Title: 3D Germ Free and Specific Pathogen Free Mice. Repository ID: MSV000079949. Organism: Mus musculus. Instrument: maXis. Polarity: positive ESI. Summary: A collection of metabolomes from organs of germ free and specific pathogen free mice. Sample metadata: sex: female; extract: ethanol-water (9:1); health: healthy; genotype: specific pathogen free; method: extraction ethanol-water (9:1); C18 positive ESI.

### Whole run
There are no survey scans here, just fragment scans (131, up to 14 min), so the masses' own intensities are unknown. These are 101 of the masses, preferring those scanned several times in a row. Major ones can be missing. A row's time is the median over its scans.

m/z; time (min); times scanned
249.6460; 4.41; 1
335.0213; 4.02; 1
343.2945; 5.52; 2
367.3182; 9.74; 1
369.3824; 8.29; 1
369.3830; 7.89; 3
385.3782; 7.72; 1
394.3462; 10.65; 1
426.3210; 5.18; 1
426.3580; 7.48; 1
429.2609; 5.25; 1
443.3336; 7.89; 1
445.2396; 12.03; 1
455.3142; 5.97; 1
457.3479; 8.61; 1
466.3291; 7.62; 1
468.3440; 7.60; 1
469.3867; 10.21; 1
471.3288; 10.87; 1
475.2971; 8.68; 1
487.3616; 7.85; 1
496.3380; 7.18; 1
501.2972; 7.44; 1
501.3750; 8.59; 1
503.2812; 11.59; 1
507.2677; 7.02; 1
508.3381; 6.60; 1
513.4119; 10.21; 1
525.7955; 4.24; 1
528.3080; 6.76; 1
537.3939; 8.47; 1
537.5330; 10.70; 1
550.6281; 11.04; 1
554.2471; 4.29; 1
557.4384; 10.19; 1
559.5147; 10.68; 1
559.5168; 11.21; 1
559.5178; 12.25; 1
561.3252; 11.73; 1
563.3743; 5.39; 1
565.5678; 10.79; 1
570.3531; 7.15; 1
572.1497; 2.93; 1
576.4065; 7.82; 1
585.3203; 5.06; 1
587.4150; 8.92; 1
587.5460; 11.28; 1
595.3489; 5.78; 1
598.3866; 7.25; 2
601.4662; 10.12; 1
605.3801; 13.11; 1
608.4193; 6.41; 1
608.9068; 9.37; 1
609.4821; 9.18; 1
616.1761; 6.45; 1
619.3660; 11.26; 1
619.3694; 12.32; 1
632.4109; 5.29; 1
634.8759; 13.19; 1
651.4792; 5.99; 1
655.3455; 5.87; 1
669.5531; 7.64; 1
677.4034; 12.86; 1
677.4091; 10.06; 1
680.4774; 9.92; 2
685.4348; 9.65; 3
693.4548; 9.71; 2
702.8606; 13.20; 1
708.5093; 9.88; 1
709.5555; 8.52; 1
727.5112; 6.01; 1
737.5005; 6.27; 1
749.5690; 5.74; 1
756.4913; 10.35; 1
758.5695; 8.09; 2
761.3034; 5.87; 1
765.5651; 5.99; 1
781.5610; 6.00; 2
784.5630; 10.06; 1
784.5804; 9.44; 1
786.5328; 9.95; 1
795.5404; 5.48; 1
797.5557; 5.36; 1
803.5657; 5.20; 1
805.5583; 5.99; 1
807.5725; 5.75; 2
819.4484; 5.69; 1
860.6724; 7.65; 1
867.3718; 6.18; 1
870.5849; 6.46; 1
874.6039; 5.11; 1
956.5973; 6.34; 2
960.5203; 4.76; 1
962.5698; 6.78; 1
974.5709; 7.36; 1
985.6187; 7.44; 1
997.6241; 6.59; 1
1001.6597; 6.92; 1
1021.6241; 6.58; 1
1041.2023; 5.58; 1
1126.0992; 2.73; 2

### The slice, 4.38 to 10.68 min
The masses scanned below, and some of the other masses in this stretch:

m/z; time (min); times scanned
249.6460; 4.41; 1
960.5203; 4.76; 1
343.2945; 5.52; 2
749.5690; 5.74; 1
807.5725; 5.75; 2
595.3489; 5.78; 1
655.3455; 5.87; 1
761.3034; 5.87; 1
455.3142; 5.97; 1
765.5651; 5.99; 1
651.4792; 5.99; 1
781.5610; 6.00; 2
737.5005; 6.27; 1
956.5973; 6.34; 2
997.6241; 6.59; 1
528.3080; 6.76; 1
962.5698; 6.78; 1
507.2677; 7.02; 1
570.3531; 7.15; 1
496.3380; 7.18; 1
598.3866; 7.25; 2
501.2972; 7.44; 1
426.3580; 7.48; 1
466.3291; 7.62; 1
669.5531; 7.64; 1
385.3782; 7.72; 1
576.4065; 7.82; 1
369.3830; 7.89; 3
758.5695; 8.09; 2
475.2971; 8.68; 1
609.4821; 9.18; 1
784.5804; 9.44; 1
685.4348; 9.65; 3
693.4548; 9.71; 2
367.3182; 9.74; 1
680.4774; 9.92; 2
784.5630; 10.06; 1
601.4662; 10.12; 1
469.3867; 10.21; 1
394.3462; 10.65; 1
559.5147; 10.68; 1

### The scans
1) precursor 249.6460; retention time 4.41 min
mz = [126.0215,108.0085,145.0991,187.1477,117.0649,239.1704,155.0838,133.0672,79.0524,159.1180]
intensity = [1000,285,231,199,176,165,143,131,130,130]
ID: Not annotated.

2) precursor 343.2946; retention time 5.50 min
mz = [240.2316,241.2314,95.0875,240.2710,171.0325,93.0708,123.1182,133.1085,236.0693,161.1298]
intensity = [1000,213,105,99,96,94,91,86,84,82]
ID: Composition C19H39N2O3+; not identified further. Confidence 0.90.
Assigned peaks:
- m/z 240.2316 C15H30NO+
- m/z 93.0708 C7H9+

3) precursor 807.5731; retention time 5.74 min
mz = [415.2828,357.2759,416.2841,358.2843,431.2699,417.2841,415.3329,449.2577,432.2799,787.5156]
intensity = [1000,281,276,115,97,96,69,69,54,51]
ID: Composition C48H80NaO8+; not identified further. Confidence 1.00.
Assigned peaks:
- m/z 357.2759 C22H38NaO2+

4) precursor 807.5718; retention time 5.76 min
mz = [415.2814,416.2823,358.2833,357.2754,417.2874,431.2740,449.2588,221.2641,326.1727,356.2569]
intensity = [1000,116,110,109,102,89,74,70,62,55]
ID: Composition C48H80NaO8+; not identified further. Confidence 0.97.
Assigned peaks:
- m/z 415.2814 C24H40NaO4+
- m/z 357.2754 C22H38NaO2+

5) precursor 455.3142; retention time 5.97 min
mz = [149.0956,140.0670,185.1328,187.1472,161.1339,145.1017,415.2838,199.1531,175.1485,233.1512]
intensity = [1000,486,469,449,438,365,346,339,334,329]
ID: Composition C29H43O4+; not identified further. Some main peaks are unassigned, so the spectrum may be mixed.

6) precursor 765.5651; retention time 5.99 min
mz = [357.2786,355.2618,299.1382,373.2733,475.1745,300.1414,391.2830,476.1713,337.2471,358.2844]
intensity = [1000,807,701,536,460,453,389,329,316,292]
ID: Ion formula probably C48H77O7+. The call may need more than this one scan. Some main peaks are unassigned, so the spectrum may be mixed.

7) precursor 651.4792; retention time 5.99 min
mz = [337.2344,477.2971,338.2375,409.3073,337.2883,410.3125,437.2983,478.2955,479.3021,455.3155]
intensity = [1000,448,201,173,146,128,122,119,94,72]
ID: No annotation.

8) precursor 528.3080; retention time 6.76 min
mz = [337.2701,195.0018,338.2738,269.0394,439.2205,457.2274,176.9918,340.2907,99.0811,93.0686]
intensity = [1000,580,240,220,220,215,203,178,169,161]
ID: Fragments with one fitting formula: 99.0811 C6H11O+.

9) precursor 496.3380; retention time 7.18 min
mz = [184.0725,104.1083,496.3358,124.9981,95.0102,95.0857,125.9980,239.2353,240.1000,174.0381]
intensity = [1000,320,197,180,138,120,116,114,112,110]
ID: Level 3: LPC 16:0 | C24H50NO7P | [M+H]+.
Assigned peaks:
- m/z 496.3358 precursor
- m/z 240.1000 C8H19NO5P+
- m/z 184.0725 C5H15NO4P+
- m/z 95.0857 C7H11+

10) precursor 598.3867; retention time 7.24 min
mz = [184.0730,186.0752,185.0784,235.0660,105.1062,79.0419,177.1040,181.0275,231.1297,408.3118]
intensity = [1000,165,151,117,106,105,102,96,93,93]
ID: lysophosphatidylcholine; LPC 24:5; C32H56NO7P; [M+H]+.
Assigned peaks:
- m/z 408.3118 C24H42NO4+
- m/z 184.0730 C5H15NO4P+
- m/z 79.0419 C5H5N+•

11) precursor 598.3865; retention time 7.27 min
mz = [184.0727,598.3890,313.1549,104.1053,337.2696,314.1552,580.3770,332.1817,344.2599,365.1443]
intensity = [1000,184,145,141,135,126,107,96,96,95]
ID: Probably LPC 24:5, C32H56NO7P, as [M+H]+. Confidence 0.75.
Assigned peaks:
- m/z 598.3890 precursor
- m/z 580.3770 C32H55NO6P+ (H2O lost)
- m/z 344.2599 C22H34NO2+
- m/z 332.1817 C12H31NO7P+
- m/z 314.1552 C22H20NO+
- m/z 313.1549 C16H26O4P+
- m/z 184.0727 C5H15NO4P+

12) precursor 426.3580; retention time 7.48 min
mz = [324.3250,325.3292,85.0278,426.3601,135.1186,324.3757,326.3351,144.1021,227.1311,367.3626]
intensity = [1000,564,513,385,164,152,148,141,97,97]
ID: Fragments are those of a acylcarnitine. Mass fits CAR 18:1, C25H47NO4, as [M+H]+.
Assigned peaks:
- m/z 426.3601 precursor
- m/z 324.3250 C21H42NO+
- m/z 144.1021 C7H14NO2+
- m/z 85.0278 C4H5O2+

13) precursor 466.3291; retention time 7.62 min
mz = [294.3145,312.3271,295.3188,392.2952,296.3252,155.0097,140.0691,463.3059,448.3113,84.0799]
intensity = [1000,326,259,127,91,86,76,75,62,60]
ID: C23H49NO6P+; most likely C23H48NO6P as [M+H]+. No structure assigned. Confidence 0.93. Likely class: Glycerophospholipids.
Chance of each structure for C23H48NO6P [M+H]+:
- CCCCCCCCC=CCCCCCCCCNCCOP(=O)(O)OCC(O)CO (in silico): 0.09
- something else: 0.91
Assigned peaks:
- m/z 312.3271 C20H42NO+
- m/z 294.3145 C20H40N+
- m/z 155.0097 C3H8O5P+
- m/z 84.0799 C5H10N+

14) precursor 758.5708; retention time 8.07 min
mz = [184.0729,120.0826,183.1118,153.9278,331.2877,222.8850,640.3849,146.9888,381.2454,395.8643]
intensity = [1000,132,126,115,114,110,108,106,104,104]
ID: PC 34:2, C42H80NO8P, [M+H]+; phosphatidylcholine by its class-specific fragments.
Assigned peaks:
- m/z 331.2877 C22H37NO+•
- m/z 184.0729 C5H15NO4P+

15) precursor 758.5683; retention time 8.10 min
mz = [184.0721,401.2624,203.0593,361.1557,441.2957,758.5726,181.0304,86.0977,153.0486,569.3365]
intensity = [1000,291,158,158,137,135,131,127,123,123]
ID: [M+H]+ of PC 34:2, C42H80NO8P (rule-based lipid annotation).
Assigned peaks:
- m/z 758.5726 precursor
- m/z 441.2957 C21H46O7P+
- m/z 361.1557 C20H26O4P+

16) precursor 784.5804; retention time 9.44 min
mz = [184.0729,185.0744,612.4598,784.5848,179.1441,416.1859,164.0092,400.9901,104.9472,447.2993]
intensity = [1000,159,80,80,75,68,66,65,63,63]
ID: C44H83NO8P+; most likely C44H82NO8P as [M+H]+. No structure assigned. Confidence 0.75. Likely class: Glycerophospholipids.
Assigned peaks:
- m/z 784.5848 precursor
- m/z 612.4598 C31H67NO8P+
- m/z 184.0729 C5H15NO4P+
- m/z 179.1441 C12H19O+

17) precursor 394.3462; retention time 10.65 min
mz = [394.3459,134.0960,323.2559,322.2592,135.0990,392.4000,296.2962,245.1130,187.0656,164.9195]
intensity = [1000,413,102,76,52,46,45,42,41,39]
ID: C28H44N+; most likely C28H43N as [M+H]+. No structure assigned. Confidence 0.95. Likely class: Benzene and substituted derivatives.
Assigned peaks:
- m/z 394.3459 precursor
- m/z 134.0960 C9H12N+

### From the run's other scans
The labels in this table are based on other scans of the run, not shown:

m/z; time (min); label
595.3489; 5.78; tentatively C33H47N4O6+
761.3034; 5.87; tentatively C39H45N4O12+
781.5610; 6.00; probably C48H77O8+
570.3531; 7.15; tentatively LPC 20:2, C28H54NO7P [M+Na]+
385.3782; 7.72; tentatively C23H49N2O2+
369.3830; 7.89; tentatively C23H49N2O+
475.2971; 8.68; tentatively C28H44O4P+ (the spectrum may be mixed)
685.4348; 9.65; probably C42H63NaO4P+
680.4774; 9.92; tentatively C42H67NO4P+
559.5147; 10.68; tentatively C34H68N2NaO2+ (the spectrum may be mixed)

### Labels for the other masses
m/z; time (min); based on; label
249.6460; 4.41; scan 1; no label
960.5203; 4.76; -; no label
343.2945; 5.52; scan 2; C19H39N2O3+
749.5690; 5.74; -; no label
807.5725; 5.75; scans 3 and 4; C48H80NaO8+
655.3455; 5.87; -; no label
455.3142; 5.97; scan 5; probably C29H43O4+ (the spectrum may be mixed)
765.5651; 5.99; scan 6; tentatively C48H77O7+ (the spectrum may be mixed)
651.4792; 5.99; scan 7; no label
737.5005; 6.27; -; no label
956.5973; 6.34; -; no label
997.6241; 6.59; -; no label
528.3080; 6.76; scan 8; no label
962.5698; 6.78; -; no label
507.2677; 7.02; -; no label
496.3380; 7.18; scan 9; LPC 16:0, C24H50NO7P [M+H]+
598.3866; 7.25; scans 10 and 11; LPC 24:5, C32H56NO7P [M+H]+
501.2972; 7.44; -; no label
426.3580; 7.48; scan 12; CAR 18:1, C25H47NO4 [M+H]+
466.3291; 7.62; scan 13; probably C23H48NO6P [M+H]+
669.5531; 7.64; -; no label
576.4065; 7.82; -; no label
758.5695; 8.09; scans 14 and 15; PC 34:2, C42H80NO8P [M+H]+
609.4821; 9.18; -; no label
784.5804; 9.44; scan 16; probably C44H82NO8P [M+H]+
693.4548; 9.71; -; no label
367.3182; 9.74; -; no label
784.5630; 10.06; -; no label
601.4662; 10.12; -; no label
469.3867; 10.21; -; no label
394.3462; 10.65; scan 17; probably C28H43N [M+H]+